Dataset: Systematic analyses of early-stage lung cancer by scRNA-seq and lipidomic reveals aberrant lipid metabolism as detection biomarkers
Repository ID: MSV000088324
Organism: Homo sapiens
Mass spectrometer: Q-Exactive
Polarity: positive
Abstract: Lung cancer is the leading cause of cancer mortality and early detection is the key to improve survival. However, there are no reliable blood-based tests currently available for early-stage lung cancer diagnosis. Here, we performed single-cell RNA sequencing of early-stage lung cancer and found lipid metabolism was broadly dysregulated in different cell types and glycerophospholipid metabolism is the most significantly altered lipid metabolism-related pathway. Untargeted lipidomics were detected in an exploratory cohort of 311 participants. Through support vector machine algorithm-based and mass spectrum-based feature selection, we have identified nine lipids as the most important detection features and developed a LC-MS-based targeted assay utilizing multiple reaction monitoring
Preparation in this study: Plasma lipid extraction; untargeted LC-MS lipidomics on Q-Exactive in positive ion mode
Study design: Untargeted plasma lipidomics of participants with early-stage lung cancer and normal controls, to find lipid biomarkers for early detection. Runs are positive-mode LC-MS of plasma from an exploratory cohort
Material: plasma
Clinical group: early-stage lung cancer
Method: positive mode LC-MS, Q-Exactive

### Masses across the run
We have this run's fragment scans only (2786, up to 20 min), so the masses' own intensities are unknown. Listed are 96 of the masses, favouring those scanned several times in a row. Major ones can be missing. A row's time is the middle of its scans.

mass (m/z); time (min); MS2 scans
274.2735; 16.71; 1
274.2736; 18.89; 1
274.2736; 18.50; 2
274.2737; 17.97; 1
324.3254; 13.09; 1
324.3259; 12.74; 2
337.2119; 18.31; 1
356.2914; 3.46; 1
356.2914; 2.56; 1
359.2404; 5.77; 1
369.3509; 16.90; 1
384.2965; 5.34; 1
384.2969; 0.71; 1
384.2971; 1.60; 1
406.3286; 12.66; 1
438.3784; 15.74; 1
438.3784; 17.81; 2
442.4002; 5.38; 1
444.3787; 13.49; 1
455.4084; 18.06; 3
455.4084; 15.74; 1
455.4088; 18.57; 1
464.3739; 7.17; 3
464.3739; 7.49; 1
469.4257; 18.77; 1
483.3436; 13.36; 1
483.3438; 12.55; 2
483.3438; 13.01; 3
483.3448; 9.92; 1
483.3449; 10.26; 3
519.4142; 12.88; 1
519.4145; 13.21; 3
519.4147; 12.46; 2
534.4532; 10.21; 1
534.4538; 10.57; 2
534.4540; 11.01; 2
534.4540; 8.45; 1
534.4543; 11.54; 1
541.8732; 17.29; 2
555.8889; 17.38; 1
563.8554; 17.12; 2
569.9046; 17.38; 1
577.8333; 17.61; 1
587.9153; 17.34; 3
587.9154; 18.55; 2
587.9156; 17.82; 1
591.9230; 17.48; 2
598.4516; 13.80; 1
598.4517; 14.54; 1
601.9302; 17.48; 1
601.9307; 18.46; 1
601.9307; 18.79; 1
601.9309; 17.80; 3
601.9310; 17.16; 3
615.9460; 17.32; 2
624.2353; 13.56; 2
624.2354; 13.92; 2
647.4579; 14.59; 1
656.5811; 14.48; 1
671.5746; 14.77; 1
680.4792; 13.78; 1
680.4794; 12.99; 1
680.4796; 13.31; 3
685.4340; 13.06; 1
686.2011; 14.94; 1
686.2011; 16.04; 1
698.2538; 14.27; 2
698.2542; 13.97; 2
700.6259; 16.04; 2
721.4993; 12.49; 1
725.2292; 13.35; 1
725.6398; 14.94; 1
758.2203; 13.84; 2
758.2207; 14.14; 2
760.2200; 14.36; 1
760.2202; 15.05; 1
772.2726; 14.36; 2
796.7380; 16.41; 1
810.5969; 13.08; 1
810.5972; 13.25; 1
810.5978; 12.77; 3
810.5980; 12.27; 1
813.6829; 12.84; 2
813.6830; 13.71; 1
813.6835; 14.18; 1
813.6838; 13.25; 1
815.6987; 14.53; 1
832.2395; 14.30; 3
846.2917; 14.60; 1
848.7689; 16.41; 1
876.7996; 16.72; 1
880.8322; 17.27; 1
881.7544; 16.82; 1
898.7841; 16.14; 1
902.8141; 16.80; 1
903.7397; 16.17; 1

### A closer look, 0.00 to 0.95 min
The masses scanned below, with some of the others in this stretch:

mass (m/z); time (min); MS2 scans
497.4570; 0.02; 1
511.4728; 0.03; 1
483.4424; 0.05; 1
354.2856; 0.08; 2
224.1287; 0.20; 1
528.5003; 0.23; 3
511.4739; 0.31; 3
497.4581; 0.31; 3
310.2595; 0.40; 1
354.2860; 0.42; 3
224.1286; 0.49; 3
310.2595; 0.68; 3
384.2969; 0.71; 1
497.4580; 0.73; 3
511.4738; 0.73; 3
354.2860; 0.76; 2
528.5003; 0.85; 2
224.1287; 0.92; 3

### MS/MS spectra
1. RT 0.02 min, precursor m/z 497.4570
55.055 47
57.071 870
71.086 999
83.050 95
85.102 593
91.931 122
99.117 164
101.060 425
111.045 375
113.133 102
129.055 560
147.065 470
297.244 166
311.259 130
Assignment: Composition C31H61O4+; not identified further.
Peak assignments:
- m/z 55.055 C4H7+
- m/z 57.071 C4H9+
- m/z 71.086 C5H11+
- m/z 83.050 C5H7O+
- m/z 85.102 C6H13+
- m/z 99.117 C7H15+
- m/z 101.060 C5H9O2+
- m/z 111.045 C6H7O2+
- m/z 113.133 C8H17+
- m/z 129.055 C6H9O3+
- m/z 147.065 C6H11O4+
- m/z 297.244 C18H33O3+
- m/z 311.259 C19H35O3+

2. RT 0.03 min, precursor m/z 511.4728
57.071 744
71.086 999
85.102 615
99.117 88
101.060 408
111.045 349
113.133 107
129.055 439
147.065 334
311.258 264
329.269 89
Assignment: Composition C32H63O4+; not identified further.
Peak assignments:
- m/z 57.071 C4H9+
- m/z 71.086 C5H11+
- m/z 85.102 C6H13+
- m/z 99.117 C7H15+
- m/z 101.060 C5H9O2+
- m/z 111.045 C6H7O2+
- m/z 113.133 C8H17+
- m/z 129.055 C6H9O3+
- m/z 147.065 C6H11O4+
- m/z 311.258 C19H35O3+
- m/z 329.269 C19H37O4+

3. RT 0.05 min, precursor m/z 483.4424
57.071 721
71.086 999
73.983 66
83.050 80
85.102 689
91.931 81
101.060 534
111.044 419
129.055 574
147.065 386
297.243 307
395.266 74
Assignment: C30H59O4+; most likely C30H58O4 as [M+H]+. No structure assigned.
Chance of each structure for C30H58O4 [M+H]+:
- 0.24 bis(10-methylundecyl) hexanedioate, CC(C)CCCCCCCCCOC(=O)CCCCC(=O)OCCCCCCCCCC(C)C
- 0.09 didodecyl hexanedioate, CCCCCCCCCCCCOC(=O)CCCCC(=O)OCCCCCCCCCCCC
- 0.05 bis(2-ethyldecyl) hexanedioate, CCCCCCCCC(CC)COC(=O)CCCCC(=O)OCC(CC)CCCCCCCC
- 0.04 bis(2-butyloctyl) hexanedioate, CCCCCCC(CCCC)COC(=O)CCCCC(=O)OCC(CCCC)CCCCCC
- 0.58 something else
Peak assignments:
- m/z 57.071 C4H9+
- m/z 71.086 C5H11+
- m/z 83.050 C5H7O+
- m/z 85.102 C6H13+
- m/z 101.060 C5H9O2+
- m/z 111.044 C6H7O2+
- m/z 129.055 C6H9O3+
- m/z 147.065 C6H11O4+
- m/z 297.243 C18H33O3+

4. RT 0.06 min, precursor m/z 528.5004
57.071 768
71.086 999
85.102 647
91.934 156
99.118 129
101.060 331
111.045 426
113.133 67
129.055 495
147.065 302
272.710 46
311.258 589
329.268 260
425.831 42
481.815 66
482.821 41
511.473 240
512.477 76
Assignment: C32H66NO4+; most likely C32H62O4 as [M+NH4]+. No structure assigned. Likely class: Fatty Acyls.
Chance of each structure for C32H62O4 [M+NH4]+:
- 0.23 bis(11-methyldodecyl) hexanedioate, CC(C)CCCCCCCCCCOC(=O)CCCCC(=O)OCCCCCCCCCCC(C)C
- 0.06 ditridecyl hexanedioate, CCCCCCCCCCCCCOC(=O)CCCCC(=O)OCCCCCCCCCCCCC
- 0.05 bis(3-butylnonyl) hexanedioate, CCCCCCC(CCCC)CCOC(=O)CCCCC(=O)OCCC(CCCC)CCCCCC
- 0.66 something else
Peak assignments:
- m/z 57.071 C4H9+
- m/z 71.086 C5H11+
- m/z 85.102 C6H13+
- m/z 99.118 C7H15+
- m/z 101.060 C5H9O2+
- m/z 111.045 C6H7O2+
- m/z 113.133 C8H17+
- m/z 129.055 C6H9O3+
- m/z 147.065 C6H11O4+
- m/z 329.268 C19H37O4+
- m/z 511.473 C32H63O4+

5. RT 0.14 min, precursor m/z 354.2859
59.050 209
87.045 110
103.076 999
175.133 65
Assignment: C17H40NO6+; most likely C17H36O6 as [M+NH4]+. No structure assigned.
Chance of each structure for C17H36O6 [M+NH4]+:
- 0.42 CCCCOCCOCCOCOCCOCCOCCCC
- 0.58 something else
Peak assignments:
- m/z 59.050 C3H7O+
- m/z 87.045 C4H7O2+
- m/z 103.076 C5H11O2+
- m/z 175.133 C9H19O3+

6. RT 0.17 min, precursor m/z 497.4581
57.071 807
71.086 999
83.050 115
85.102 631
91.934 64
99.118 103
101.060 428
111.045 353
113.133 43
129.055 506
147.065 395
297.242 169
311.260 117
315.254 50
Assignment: Composition C31H61O4+; not identified further.
Peak assignments:
- m/z 57.071 C4H9+
- m/z 71.086 C5H11+
- m/z 83.050 C5H7O+
- m/z 85.102 C6H13+
- m/z 99.118 C7H15+
- m/z 101.060 C5H9O2+
- m/z 111.045 C6H7O2+
- m/z 113.133 C8H17+
- m/z 129.055 C6H9O3+
- m/z 147.065 C6H11O4+
- m/z 297.242 C18H33O3+
- m/z 311.260 C19H35O3+
- m/z 315.254 C18H35O4+

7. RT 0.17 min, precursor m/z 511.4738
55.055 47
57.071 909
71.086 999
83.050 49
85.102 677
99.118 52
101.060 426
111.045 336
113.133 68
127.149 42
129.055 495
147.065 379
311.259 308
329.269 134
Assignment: Composition C32H63O4+; not identified further.
Peak assignments:
- m/z 55.055 C4H7+
- m/z 57.071 C4H9+
- m/z 71.086 C5H11+
- m/z 83.050 C5H7O+
- m/z 85.102 C6H13+
- m/z 99.118 C7H15+
- m/z 101.060 C5H9O2+
- m/z 111.045 C6H7O2+
- m/z 113.133 C8H17+
- m/z 127.149 C9H19+
- m/z 129.055 C6H9O3+
- m/z 147.065 C6H11O4+
- m/z 311.259 C19H35O3+
- m/z 329.269 C19H37O4+

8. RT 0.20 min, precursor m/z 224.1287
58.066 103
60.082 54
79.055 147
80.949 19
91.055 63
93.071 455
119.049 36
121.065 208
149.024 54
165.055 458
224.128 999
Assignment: Composition C12H18NO3+; not identified further.
Chance of each structure for C12H18NO3 [M]+:
- 0.10 tyrosine betaine, C[N+](C)(C)C(Cc1ccc(O)cc1)C(=O)O
- 0.05 C[N+](C)(C)CC(OC(=O)O)c1ccccc1 (in silico)
- 0.85 something else
Peak assignments:
- m/z 58.066 C3H8N+
- m/z 60.082 C3H10N+
- m/z 79.055 C6H7+
- m/z 91.055 C7H7+
- m/z 93.071 C7H9+
- m/z 119.049 C8H7O+
- m/z 121.065 C8H9O+
- m/z 165.055 C9H9O3+
- m/z 224.128 C12H18NO3+ precursor

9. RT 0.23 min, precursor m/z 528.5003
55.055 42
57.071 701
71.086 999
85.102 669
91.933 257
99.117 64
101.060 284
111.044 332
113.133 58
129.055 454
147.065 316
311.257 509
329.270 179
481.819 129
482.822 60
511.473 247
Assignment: C32H66NO4+; most likely C32H62O4 as [M+NH4]+. No structure assigned. Likely class: Fatty Acyls.
Chance of each structure for C32H62O4 [M+NH4]+:
- 0.23 bis(11-methyldodecyl) hexanedioate, CC(C)CCCCCCCCCCOC(=O)CCCCC(=O)OCCCCCCCCCCC(C)C
- 0.06 ditridecyl hexanedioate, CCCCCCCCCCCCCOC(=O)CCCCC(=O)OCCCCCCCCCCCCC
- 0.05 bis(3-butylnonyl) hexanedioate, CCCCCCC(CCCC)CCOC(=O)CCCCC(=O)OCCC(CCCC)CCCCCC
- 0.66 something else
Peak assignments:
- m/z 55.055 C4H7+
- m/z 57.071 C4H9+
- m/z 71.086 C5H11+
- m/z 85.102 C6H13+
- m/z 99.117 C7H15+
- m/z 101.060 C5H9O2+
- m/z 111.044 C6H7O2+
- m/z 113.133 C8H17+
- m/z 129.055 C6H9O3+
- m/z 147.065 C6H11O4+
- m/z 329.270 C19H37O4+
- m/z 511.473 C32H63O4+

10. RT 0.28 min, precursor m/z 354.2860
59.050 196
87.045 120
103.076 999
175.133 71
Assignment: C17H40NO6+; most likely C17H36O6 as [M+NH4]+. No structure assigned.
Chance of each structure for C17H36O6 [M+NH4]+:
- 0.42 CCCCOCCOCCOCOCCOCCOCCCC
- 0.58 something else
Peak assignments:
- m/z 59.050 C3H7O+
- m/z 87.045 C4H7O2+
- m/z 103.076 C5H11O2+
- m/z 175.133 C9H19O3+

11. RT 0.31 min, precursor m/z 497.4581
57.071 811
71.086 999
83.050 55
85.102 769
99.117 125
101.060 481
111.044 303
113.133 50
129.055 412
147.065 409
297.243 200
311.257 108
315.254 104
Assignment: Composition C31H61O4+; not identified further. Likely class: Fatty Acyls.
Peak assignments:
- m/z 57.071 C4H9+
- m/z 71.086 C5H11+
- m/z 83.050 C5H7O+
- m/z 85.102 C6H13+
- m/z 99.117 C7H15+
- m/z 101.060 C5H9O2+
- m/z 111.044 C6H7O2+
- m/z 113.133 C8H17+
- m/z 129.055 C6H9O3+
- m/z 147.065 C6H11O4+
- m/z 297.243 C18H33O3+
- m/z 311.257 C19H35O3+
- m/z 315.254 C18H35O4+

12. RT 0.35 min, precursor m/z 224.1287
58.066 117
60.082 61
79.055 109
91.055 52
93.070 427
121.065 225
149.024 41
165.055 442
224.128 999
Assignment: Composition C12H18NO3+; not identified further.
Chance of each structure for C12H18NO3 [M]+:
- 0.10 tyrosine betaine, C[N+](C)(C)C(Cc1ccc(O)cc1)C(=O)O
- 0.05 C[N+](C)(C)CC(OC(=O)O)c1ccccc1 (in silico)
- 0.85 something else
Peak assignments:
- m/z 58.066 C3H8N+
- m/z 60.082 C3H10N+
- m/z 79.055 C6H7+
- m/z 91.055 C7H7+
- m/z 93.070 C7H9+
- m/z 121.065 C8H9O+
- m/z 165.055 C9H9O3+
- m/z 224.128 C12H18NO3+ precursor

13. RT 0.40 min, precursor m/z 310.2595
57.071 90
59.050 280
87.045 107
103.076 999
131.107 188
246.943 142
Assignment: C15H36NO5+; most likely C15H32O5 as [M+NH4]+. No structure assigned.
Chance of each structure for C15H32O5 [M+NH4]+:
- 0.19 CCCCOCCOCCOCOCCOCCCC (in silico)
- 0.81 something else
Peak assignments:
- m/z 57.071 C4H9+
- m/z 59.050 C3H7O+
- m/z 87.045 C4H7O2+
- m/z 103.076 C5H11O2+
- m/z 131.107 C7H15O2+

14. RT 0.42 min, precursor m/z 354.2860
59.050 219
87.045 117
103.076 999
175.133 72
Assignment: C17H40NO6+; most likely C17H36O6 as [M+NH4]+. No structure assigned.
Chance of each structure for C17H36O6 [M+NH4]+:
- 0.42 CCCCOCCOCCOCOCCOCCOCCCC
- 0.58 something else
Peak assignments:
- m/z 59.050 C3H7O+
- m/z 87.045 C4H7O2+
- m/z 103.076 C5H11O2+
- m/z 175.133 C9H19O3+

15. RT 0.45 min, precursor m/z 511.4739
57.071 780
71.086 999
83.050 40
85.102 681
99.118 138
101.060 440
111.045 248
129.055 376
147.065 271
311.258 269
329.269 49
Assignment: Composition C32H63O4+; not identified further. Likely class: Fatty Acyls.
Peak assignments:
- m/z 57.071 C4H9+
- m/z 71.086 C5H11+
- m/z 83.050 C5H7O+
- m/z 85.102 C6H13+
- m/z 99.118 C7H15+
- m/z 101.060 C5H9O2+
- m/z 111.045 C6H7O2+
- m/z 129.055 C6H9O3+
- m/z 147.065 C6H11O4+
- m/z 311.258 C19H35O3+
- m/z 329.269 C19H37O4+

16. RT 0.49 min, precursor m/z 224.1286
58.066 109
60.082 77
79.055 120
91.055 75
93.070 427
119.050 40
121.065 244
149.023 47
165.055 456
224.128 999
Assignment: Composition C12H18NO3+; not identified further.
Chance of each structure for C12H18NO3 [M]+:
- 0.10 tyrosine betaine, C[N+](C)(C)C(Cc1ccc(O)cc1)C(=O)O
- 0.05 C[N+](C)(C)CC(OC(=O)O)c1ccccc1 (in silico)
- 0.85 something else
Peak assignments:
- m/z 58.066 C3H8N+
- m/z 60.082 C3H10N+
- m/z 79.055 C6H7+
- m/z 91.055 C7H7+
- m/z 93.070 C7H9+
- m/z 119.050 C8H7O+
- m/z 121.065 C8H9O+
- m/z 165.055 C9H9O3+
- m/z 224.128 C12H18NO3+ precursor

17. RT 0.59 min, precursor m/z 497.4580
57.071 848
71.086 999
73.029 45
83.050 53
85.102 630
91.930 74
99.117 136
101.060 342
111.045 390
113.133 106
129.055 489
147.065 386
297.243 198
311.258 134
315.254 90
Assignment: Composition C31H61O4+; not identified further.
Peak assignments:
- m/z 57.071 C4H9+
- m/z 71.086 C5H11+
- m/z 73.029 C3H5O2+
- m/z 83.050 C5H7O+
- m/z 85.102 C6H13+
- m/z 99.117 C7H15+
- m/z 101.060 C5H9O2+
- m/z 111.045 C6H7O2+
- m/z 113.133 C8H17+
- m/z 129.055 C6H9O3+
- m/z 147.065 C6H11O4+
- m/z 297.243 C18H33O3+
- m/z 311.258 C19H35O3+
- m/z 315.254 C18H35O4+

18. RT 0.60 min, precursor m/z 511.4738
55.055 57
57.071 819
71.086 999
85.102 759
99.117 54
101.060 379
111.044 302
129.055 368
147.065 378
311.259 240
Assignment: Composition C32H63O4+; not identified further.
Peak assignments:
- m/z 55.055 C4H7+
- m/z 57.071 C4H9+
- m/z 71.086 C5H11+
- m/z 85.102 C6H13+
- m/z 99.117 C7H15+
- m/z 101.060 C5H9O2+
- m/z 111.044 C6H7O2+
- m/z 129.055 C6H9O3+
- m/z 147.065 C6H11O4+
- m/z 311.259 C19H35O3+

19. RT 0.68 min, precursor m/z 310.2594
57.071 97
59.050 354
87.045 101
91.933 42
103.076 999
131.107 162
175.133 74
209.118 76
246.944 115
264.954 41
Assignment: C15H36NO5+; most likely C15H32O5 as [M+NH4]+. No structure assigned.
Chance of each structure for C15H32O5 [M+NH4]+:
- 0.19 CCCCOCCOCCOCOCCOCCCC (in silico)
- 0.81 something else
Peak assignments:
- m/z 57.071 C4H9+
- m/z 59.050 C3H7O+
- m/z 87.045 C4H7O2+
- m/z 103.076 C5H11O2+
- m/z 131.107 C7H15O2+

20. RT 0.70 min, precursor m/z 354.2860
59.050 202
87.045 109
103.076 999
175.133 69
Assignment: C17H40NO6+; most likely C17H36O6 as [M+NH4]+. No structure assigned.
Chance of each structure for C17H36O6 [M+NH4]+:
- 0.42 CCCCOCCOCCOCOCCOCCOCCCC
- 0.58 something else
Peak assignments:
- m/z 59.050 C3H7O+
- m/z 87.045 C4H7O2+
- m/z 103.076 C5H11O2+
- m/z 175.133 C9H19O3+

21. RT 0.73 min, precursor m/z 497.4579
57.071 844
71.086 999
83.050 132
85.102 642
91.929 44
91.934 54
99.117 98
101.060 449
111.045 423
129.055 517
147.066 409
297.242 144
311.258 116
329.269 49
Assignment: Composition C31H61O4+; not identified further.
Peak assignments:
- m/z 57.071 C4H9+
- m/z 71.086 C5H11+
- m/z 83.050 C5H7O+
- m/z 85.102 C6H13+
- m/z 99.117 C7H15+
- m/z 101.060 C5H9O2+
- m/z 111.045 C6H7O2+
- m/z 129.055 C6H9O3+
- m/z 147.066 C6H11O4+
- m/z 297.242 C18H33O3+
- m/z 311.258 C19H35O3+
- m/z 329.269 C19H37O4+

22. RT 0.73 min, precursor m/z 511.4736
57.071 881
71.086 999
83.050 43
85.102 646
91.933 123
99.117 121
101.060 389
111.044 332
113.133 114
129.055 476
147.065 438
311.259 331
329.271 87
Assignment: Composition C32H63O4+; not identified further.
Peak assignments:
- m/z 57.071 C4H9+
- m/z 71.086 C5H11+
- m/z 83.050 C5H7O+
- m/z 85.102 C6H13+
- m/z 99.117 C7H15+
- m/z 101.060 C5H9O2+
- m/z 111.044 C6H7O2+
- m/z 113.133 C8H17+
- m/z 129.055 C6H9O3+
- m/z 147.065 C6H11O4+
- m/z 311.259 C19H35O3+
- m/z 329.271 C19H37O4+

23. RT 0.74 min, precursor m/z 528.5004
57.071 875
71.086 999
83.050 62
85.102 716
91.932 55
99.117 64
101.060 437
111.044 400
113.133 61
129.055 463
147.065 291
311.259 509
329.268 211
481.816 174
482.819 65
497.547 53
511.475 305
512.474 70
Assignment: C32H66NO4+; most likely C32H62O4 as [M+NH4]+. No structure assigned. Likely class: Fatty Acyls.
Chance of each structure for C32H62O4 [M+NH4]+:
- 0.23 bis(11-methyldodecyl) hexanedioate, CC(C)CCCCCCCCCCOC(=O)CCCCC(=O)OCCCCCCCCCCC(C)C
- 0.06 ditridecyl hexanedioate, CCCCCCCCCCCCCOC(=O)CCCCC(=O)OCCCCCCCCCCCCC
- 0.05 bis(3-butylnonyl) hexanedioate, CCCCCCC(CCCC)CCOC(=O)CCCCC(=O)OCCC(CCCC)CCCCCC
- 0.66 something else
Peak assignments:
- m/z 57.071 C4H9+
- m/z 71.086 C5H11+
- m/z 83.050 C5H7O+
- m/z 85.102 C6H13+
- m/z 99.117 C7H15+
- m/z 101.060 C5H9O2+
- m/z 111.044 C6H7O2+
- m/z 113.133 C8H17+
- m/z 129.055 C6H9O3+
- m/z 147.065 C6H11O4+
- m/z 329.268 C19H37O4+
- m/z 511.475 C32H63O4+

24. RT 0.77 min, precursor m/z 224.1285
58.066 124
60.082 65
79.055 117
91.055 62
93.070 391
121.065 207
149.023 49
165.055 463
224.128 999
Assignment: Composition C12H18NO3+; not identified further.
Chance of each structure for C12H18NO3 [M]+:
- 0.10 tyrosine betaine, C[N+](C)(C)C(Cc1ccc(O)cc1)C(=O)O
- 0.05 C[N+](C)(C)CC(OC(=O)O)c1ccccc1 (in silico)
- 0.85 something else
Peak assignments:
- m/z 58.066 C3H8N+
- m/z 60.082 C3H10N+
- m/z 79.055 C6H7+
- m/z 91.055 C7H7+
- m/z 93.070 C7H9+
- m/z 121.065 C8H9O+
- m/z 165.055 C9H9O3+
- m/z 224.128 C12H18NO3+ precursor

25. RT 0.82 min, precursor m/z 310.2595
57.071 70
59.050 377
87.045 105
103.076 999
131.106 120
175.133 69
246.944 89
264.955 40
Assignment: C15H36NO5+; most likely C15H32O5 as [M+NH4]+. No structure assigned. Likely class: Organooxygen compounds.
Chance of each structure for C15H32O5 [M+NH4]+:
- 0.19 CCCCOCCOCCOCOCCOCCCC (in silico)
- 0.81 something else
Peak assignments:
- m/z 57.071 C4H9+
- m/z 59.050 C3H7O+
- m/z 87.045 C4H7O2+
- m/z 103.076 C5H11O2+
- m/z 131.106 C7H15O2+

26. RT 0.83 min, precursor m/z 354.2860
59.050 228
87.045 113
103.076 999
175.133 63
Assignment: C17H40NO6+; most likely C17H36O6 as [M+NH4]+. No structure assigned.
Chance of each structure for C17H36O6 [M+NH4]+:
- 0.42 CCCCOCCOCCOCOCCOCCOCCCC
- 0.58 something else
Peak assignments:
- m/z 59.050 C3H7O+
- m/z 87.045 C4H7O2+
- m/z 103.076 C5H11O2+
- m/z 175.133 C9H19O3+

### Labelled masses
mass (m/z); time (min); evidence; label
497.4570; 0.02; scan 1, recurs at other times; C31H61O4+ (perhaps background, or a peak's tail)
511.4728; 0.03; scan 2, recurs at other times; C32H63O4+ (perhaps background, or a peak's tail)
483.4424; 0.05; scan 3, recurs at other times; probably C30H58O4 [M+H]+ (perhaps background, or a peak's tail)
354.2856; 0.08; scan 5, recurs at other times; probably C17H36O6 [M+NH4]+ (perhaps background, or a peak's tail)
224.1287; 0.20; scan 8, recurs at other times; C12H18NO3+ (perhaps background, or a peak's tail)
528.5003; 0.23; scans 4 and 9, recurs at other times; probably C32H62O4 [M+NH4]+ (perhaps background, or a peak's tail)
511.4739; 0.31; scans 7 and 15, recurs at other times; C32H63O4+ (perhaps background, or a peak's tail)
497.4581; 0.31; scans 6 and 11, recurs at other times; C31H61O4+ (perhaps background, or a peak's tail)
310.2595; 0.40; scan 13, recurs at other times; probably C15H32O5 [M+NH4]+ (perhaps background, or a peak's tail)
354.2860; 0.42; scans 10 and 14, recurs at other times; probably C17H36O6 [M+NH4]+ (perhaps background, or a peak's tail)
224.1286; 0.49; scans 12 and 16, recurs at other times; C12H18NO3+ (perhaps background, or a peak's tail)
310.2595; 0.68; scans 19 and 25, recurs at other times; probably C15H32O5 [M+NH4]+ (perhaps background, or a peak's tail)
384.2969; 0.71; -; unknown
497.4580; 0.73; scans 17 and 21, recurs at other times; C31H61O4+ (perhaps background, or a peak's tail)
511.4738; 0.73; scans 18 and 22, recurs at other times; C32H63O4+ (perhaps background, or a peak's tail)
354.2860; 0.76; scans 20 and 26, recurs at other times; probably C17H36O6 [M+NH4]+ (perhaps background, or a peak's tail)
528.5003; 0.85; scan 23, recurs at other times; probably C32H62O4 [M+NH4]+ (perhaps background, or a peak's tail)
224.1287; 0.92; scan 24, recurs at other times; C12H18NO3+ (perhaps background, or a peak's tail)